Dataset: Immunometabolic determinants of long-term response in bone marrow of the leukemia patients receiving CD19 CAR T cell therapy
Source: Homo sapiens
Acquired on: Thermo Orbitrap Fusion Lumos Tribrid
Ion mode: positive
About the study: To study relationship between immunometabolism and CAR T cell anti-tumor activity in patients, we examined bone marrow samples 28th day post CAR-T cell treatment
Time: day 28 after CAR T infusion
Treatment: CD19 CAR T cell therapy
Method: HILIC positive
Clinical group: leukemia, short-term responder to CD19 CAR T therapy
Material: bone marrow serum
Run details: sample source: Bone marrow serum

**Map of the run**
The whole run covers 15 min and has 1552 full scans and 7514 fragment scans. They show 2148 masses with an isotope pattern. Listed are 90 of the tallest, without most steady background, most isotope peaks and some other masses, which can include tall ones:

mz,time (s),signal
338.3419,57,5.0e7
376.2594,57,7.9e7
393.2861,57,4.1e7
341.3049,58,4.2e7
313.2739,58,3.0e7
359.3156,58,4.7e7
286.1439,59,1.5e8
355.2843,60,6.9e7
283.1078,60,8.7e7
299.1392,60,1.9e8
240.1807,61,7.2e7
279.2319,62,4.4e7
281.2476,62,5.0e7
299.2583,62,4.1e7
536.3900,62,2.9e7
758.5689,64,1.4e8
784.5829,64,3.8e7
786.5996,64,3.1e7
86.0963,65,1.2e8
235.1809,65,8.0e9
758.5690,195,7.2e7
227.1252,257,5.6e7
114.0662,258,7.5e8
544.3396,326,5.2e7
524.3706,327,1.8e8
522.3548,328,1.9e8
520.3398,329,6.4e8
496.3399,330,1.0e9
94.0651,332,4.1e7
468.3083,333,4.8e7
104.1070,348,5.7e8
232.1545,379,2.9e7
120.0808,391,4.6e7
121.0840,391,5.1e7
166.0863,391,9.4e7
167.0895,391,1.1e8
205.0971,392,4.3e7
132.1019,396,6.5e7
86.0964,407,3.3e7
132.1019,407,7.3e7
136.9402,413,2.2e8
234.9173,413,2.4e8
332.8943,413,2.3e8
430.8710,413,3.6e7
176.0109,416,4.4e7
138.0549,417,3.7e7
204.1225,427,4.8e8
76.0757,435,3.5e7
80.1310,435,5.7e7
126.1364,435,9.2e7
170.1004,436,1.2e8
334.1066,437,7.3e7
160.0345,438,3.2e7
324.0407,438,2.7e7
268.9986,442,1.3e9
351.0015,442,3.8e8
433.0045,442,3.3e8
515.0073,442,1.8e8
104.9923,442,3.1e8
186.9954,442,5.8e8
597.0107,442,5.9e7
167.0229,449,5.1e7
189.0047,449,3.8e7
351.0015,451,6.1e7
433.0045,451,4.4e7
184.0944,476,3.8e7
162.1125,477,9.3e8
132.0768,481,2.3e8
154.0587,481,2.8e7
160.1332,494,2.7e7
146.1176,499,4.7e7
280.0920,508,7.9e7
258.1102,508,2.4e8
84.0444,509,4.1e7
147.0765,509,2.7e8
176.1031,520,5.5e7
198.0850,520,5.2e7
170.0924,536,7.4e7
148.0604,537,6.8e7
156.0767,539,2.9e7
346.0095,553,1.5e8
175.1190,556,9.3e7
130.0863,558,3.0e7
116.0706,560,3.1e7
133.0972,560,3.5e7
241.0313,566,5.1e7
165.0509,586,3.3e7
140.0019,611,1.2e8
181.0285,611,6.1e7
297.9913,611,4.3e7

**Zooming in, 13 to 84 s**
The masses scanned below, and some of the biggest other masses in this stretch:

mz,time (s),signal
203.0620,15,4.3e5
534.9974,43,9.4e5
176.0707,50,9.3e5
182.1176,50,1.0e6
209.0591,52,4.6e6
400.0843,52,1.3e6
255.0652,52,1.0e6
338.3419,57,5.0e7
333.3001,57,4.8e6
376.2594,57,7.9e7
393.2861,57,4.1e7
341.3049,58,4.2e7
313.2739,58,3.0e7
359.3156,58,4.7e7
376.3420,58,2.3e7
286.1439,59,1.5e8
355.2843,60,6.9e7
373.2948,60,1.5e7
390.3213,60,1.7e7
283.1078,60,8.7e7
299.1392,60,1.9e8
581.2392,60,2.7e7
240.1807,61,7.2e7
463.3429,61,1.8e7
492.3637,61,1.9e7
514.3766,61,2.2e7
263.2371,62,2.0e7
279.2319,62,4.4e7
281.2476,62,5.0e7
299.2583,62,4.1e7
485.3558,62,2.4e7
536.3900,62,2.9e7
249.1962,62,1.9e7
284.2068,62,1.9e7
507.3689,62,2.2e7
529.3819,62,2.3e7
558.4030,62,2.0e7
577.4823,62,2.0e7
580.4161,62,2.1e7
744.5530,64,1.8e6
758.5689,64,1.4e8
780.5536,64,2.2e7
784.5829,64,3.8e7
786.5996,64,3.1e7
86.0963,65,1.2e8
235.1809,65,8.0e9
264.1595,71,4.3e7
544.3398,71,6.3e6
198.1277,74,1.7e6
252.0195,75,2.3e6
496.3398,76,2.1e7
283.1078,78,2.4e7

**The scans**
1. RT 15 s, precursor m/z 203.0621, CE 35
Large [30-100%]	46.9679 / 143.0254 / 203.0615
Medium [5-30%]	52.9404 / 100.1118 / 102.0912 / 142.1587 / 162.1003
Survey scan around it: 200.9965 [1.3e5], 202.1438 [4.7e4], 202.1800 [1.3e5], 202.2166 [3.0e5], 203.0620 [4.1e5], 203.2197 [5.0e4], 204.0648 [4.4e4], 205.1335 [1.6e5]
No confident formula. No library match.

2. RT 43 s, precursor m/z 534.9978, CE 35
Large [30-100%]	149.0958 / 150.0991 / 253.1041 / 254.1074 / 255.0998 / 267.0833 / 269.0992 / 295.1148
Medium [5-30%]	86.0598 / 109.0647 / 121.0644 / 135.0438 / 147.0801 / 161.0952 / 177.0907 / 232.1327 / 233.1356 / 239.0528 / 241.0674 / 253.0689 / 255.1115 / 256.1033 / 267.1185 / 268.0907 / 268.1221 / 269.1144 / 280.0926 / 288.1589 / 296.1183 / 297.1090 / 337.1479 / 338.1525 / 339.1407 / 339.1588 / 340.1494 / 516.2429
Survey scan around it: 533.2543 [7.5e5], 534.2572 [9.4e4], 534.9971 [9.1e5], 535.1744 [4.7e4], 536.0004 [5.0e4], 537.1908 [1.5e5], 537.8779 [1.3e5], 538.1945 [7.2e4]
Low-mass fragments fit 161.0952 C11H13O+, 149.0958 C10H13O+, 121.0644 C8H9O+, 109.0647 C7H9O+, 86.0598 C4H8NO+. No confident formula. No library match.

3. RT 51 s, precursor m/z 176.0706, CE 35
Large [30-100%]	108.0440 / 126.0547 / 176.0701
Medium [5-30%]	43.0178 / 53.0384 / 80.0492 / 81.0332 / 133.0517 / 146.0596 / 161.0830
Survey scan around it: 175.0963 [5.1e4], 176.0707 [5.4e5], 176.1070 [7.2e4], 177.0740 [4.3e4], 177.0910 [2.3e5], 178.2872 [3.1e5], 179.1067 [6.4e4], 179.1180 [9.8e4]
Losses from the precursor: CH2O to 146.0596. Ion formula probably C10H10NO2+. The call may need more than this one scan. Confidence 0.84.

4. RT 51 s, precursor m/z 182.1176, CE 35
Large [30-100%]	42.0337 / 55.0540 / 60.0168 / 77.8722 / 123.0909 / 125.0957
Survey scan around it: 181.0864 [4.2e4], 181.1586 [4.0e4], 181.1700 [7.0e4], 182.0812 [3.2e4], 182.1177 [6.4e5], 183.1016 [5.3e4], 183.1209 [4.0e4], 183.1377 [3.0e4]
Assigned product ions: 125.0957 C8H13O+, 55.0540 C4H7+, 42.0337 C2H4N+. Ion formula probably C10H16NO2+. Confidence 0.83.

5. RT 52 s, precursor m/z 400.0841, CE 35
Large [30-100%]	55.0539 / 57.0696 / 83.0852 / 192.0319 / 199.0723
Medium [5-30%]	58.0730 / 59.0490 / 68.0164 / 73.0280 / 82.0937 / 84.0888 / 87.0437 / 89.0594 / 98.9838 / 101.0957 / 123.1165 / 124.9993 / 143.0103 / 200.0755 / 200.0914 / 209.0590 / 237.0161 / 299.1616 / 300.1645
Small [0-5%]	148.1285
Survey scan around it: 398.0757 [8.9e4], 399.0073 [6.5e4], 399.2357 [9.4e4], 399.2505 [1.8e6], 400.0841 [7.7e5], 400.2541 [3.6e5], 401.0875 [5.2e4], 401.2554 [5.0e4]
Low-mass fragments fit 101.0957 C6H13O+, 87.0437 C4H7O2+, 83.0852 C6H11+, 57.0696 C4H9+, 55.0539 C4H7+. No confident formula. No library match.

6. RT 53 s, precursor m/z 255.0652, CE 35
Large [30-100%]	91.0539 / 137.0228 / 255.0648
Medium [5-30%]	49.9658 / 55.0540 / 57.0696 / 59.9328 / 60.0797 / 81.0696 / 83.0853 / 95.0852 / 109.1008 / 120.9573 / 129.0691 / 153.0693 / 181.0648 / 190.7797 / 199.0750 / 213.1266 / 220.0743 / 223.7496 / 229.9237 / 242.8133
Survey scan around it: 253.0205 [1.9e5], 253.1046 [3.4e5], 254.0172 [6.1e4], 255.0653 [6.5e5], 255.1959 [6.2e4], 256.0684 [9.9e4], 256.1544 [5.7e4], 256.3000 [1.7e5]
Losses from the precursor: C2H2O3 to 181.0648. Peaks explained: 199.0750 C13H11O2+, 181.0648 C13H9O+, 137.0228 C7H5O3+, 91.0539 C7H7+. Composition C15H11O4+; not identified further.

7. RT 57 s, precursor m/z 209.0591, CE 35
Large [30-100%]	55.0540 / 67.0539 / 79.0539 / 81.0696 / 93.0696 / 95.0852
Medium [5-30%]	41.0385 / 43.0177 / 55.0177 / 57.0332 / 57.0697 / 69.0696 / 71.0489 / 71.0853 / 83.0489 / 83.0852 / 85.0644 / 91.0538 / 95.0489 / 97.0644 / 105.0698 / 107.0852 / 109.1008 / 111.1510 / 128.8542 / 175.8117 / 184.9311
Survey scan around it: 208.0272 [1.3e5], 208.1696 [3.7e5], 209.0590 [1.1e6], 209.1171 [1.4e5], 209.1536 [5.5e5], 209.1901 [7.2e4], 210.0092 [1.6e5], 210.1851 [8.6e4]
Low-mass fragments fit 95.0852 C7H11+, 81.0696 C6H9+, 67.0539 C5H7+, 57.0697 C4H9+, 55.0540 C4H7+. No confident formula. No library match.

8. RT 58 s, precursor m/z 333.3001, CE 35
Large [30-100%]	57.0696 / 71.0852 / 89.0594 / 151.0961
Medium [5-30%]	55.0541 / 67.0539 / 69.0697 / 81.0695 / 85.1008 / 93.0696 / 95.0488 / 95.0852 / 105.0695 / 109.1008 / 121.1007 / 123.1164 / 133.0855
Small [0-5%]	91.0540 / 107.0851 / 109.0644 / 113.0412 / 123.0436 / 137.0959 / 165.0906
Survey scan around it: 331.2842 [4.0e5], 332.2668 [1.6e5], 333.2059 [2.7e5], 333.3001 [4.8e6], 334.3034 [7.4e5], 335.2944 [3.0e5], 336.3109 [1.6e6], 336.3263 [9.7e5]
[M+H]+ of C19H40O4; a weak lead is 2-[2-(2-tridecoxyethoxy)ethoxy]ethanol, CCCCCCCCCCCCCOCCOCCOCCO or something close to it. Confidence 0.60.

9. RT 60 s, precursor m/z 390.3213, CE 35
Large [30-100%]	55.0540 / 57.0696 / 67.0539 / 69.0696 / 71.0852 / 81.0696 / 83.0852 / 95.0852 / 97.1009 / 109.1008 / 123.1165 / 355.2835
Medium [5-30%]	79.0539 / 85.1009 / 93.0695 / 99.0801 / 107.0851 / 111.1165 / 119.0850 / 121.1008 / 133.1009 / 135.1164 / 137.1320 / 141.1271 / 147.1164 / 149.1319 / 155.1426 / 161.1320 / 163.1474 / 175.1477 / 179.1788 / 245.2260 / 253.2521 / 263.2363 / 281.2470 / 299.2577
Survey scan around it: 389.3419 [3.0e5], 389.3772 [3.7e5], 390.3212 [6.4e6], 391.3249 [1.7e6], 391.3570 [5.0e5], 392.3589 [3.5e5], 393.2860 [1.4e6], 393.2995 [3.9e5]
Losses from the precursor: H2O + NH3 to 355.2835, C3H9NO2 to 299.2577. Fragment formulas: 355.2835 C21H39O4+, 95.0852 C7H11+, 81.0696 C6H9+, 71.0852 C5H11+. Tentatively the lipid MG 18:1;O (C21H40O5, [M+NH4]+). Confidence 0.68.

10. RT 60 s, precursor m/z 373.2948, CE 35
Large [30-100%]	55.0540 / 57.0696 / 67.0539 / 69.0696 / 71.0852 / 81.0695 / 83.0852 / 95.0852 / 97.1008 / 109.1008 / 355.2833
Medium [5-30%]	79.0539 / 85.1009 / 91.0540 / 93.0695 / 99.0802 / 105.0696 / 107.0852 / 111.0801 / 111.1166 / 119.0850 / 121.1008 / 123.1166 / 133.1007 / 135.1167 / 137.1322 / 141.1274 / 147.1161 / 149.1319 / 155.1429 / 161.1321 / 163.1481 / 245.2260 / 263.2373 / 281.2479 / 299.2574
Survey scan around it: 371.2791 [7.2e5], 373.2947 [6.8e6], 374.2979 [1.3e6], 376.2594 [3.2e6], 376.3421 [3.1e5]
Appears at about the same time as scan 9, and the two masses fit one molecule, C21H40O5, as [M+NH4]+ there and [M+H]+ here. So this ion is probably C21H41O5+.

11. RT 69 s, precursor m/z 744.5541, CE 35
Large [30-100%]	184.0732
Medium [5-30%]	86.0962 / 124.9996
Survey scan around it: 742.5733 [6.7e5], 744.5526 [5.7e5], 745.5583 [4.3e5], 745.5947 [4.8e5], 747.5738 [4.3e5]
Fragment formulas: 184.0732 C5H15NO4P+, 86.0962 C5H12N+. Composition C41H79NO8P+; not identified further. Confidence 0.99. Class: Glycerophospholipids.

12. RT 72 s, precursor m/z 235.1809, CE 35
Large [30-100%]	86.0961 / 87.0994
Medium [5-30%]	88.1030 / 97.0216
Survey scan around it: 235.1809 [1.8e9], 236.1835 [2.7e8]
C14H23N2O+; most likely C14H22N2O as [M+H]+. No structure assigned. Confidence 0.77.

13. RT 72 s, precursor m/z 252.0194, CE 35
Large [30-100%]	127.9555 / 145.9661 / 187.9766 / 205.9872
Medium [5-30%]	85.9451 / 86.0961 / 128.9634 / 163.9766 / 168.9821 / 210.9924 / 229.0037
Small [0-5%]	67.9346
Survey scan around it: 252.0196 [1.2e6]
Reads as inorganic or metal-containing ion. Confidence 0.80.

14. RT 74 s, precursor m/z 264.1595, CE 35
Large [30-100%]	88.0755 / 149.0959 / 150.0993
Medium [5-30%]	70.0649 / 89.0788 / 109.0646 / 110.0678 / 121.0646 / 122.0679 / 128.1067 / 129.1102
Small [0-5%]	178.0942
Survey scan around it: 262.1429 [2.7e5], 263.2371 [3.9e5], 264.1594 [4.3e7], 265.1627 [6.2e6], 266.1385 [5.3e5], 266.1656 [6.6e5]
C15H22NO3+; most likely C15H21NO3 as [M+H]+. No structure assigned. Much of the strong signal is not assigned to this ion.

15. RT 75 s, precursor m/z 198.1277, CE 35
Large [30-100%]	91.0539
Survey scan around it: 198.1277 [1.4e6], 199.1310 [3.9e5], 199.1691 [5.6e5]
Composition C14H16N+; not identified further. Confidence 1.00. Class: Benzene and substituted derivatives.

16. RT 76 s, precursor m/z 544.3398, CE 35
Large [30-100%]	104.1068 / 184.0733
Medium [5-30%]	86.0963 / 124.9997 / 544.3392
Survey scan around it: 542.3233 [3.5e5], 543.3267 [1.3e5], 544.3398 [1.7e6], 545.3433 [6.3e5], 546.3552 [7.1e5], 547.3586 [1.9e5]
Assigned product ions: 184.0733 C5H15NO4P+, 104.1068 C5H14NO+. Tentatively the lipid LPC 20:4 (C28H50NO7P, [M+H]+). Confidence 0.54.

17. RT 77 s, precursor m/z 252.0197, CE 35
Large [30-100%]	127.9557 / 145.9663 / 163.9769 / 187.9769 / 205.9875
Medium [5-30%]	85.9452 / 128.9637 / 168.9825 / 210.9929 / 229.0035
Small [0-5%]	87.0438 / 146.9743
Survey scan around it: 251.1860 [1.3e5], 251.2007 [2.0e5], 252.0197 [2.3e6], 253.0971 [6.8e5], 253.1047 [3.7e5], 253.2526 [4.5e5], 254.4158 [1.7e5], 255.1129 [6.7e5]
Reads as inorganic or metal-containing ion. Confidence 0.80.

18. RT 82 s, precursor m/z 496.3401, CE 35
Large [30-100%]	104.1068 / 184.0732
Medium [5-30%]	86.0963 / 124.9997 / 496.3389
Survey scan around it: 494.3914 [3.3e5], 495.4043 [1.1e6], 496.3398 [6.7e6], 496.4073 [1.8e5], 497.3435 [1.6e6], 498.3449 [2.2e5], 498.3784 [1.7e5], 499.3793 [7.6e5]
Fragment formulas: 184.0732 C5H15NO4P+, 124.9997 C2H6O4P+, 104.1068 C5H14NO+, 86.0963 C5H12N+. lysophosphatidylcholine; LPC 16:0; C24H50NO7P; [M+H]+. The spectrum gives chain length, not branching or attachment site.

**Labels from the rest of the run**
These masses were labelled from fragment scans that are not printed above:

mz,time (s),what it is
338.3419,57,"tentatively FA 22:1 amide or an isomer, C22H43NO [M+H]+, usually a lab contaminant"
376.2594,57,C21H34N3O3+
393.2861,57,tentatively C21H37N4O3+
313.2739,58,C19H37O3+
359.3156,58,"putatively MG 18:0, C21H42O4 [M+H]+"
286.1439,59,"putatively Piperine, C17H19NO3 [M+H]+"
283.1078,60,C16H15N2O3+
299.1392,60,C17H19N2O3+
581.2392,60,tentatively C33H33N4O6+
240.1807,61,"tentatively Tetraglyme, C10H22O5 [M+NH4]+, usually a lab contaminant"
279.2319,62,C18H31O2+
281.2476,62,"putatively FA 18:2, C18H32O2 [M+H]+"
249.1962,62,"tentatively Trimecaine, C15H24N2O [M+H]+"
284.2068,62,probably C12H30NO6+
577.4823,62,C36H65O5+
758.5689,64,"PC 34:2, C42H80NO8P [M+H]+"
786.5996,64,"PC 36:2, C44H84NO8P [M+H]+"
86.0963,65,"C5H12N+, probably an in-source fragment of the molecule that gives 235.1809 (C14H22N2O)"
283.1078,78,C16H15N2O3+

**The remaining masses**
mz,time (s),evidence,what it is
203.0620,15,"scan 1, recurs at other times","unassigned (perhaps background, or a peak's tail)"
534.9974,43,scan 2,unassigned
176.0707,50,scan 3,tentatively C10H10NO2+
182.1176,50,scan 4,tentatively C10H16NO2+
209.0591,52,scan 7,unassigned
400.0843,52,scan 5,unassigned
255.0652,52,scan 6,probably C15H11O4+
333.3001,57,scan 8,"tentatively 2-[2-(2-tridecoxyethoxy)ethoxy]ethanol or an isomer, C19H40O4 [M+H]+, usually a lab contaminant"
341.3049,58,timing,probably [M+H-H2O]+ of the molecule that gives 359.3156 (putatively MG 18:0)
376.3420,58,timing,probably [M+NH4]+ of the molecule that gives 359.3156 (putatively MG 18:0)
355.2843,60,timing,probably [M+H-H2O]+ of the molecule that gives 390.3213 (tentatively MG 18:1;O)
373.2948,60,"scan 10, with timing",probably [M+H]+ of the molecule that gives 390.3213 (tentatively MG 18:1;O)
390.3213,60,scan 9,"tentatively MG 18:1;O, C21H40O5 [M+NH4]+"
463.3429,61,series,"probably an ethoxylated polymer, one of a series with steps of C2H4O"
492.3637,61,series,"probably an ethoxylated polymer, one of a series with steps of C2H4O"
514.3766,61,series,"probably an ethoxylated polymer, one of a series with steps of C2H4O"
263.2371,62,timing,probably [M+H-H2O]+ of the molecule that gives 281.2476 (putatively FA 18:2)
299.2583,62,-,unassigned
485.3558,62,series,"probably an ethoxylated polymer, one of a series with steps of C2H4O"
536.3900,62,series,"probably an ethoxylated polymer, one of a series with steps of C2H4O"
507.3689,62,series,"probably an ethoxylated polymer, one of a series with steps of C2H4O"
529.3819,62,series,"probably an ethoxylated polymer, one of a series with steps of C2H4O"
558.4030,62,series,"probably an ethoxylated polymer, one of a series with steps of C2H4O"
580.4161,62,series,"probably an ethoxylated polymer, one of a series with steps of C2H4O"
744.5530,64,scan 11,C41H79NO8P+
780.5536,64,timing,probably [M+Na]+ of the molecule that gives 758.5689 (PC 34:2)
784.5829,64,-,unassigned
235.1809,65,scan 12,probably C14H22N2O [M+H]+
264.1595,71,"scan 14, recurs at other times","probably C15H21NO3 [M+H]+ (the spectrum may be mixed) (perhaps background, or a peak's tail)"
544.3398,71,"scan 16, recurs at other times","tentatively LPC 20:4, C28H50NO7P [M+H]+ (perhaps background, or a peak's tail)"
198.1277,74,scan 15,C14H16N+
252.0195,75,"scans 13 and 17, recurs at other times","probably an inorganic or metal-containing ion (perhaps background, or a peak's tail)"
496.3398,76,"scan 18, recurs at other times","LPC 16:0, C24H50NO7P [M+H]+ (perhaps background, or a peak's tail)"

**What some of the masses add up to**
- At 58 s, 3 masses probably come from one molecule, putatively MG 18:0 (C21H42O4): 359.3156 [M+H]+, 376.3420 [M+NH4]+ and 341.3049 [M+H-H2O]+.
- At 60 s, 3 masses probably come from one molecule, tentatively MG 18:1;O (C21H40O5): 390.3213 [M+NH4]+, 373.2948 [M+H]+ and 355.2843 [M+H-H2O]+.
- At 62 s, 2 masses probably come from one molecule, putatively FA 18:2 (C18H32O2): 281.2476 [M+H]+ and 263.2371 [M+H-H2O]+.
- At 64 s, 2 masses probably come from one molecule, PC 34:2 (C42H80NO8P): 758.5689 [M+H]+ and 780.5536 [M+Na]+.
- At 65 s, 2 masses probably come from one molecule, C14H22N2O: 235.1809 [M+H]+ and 86.0963 fragment.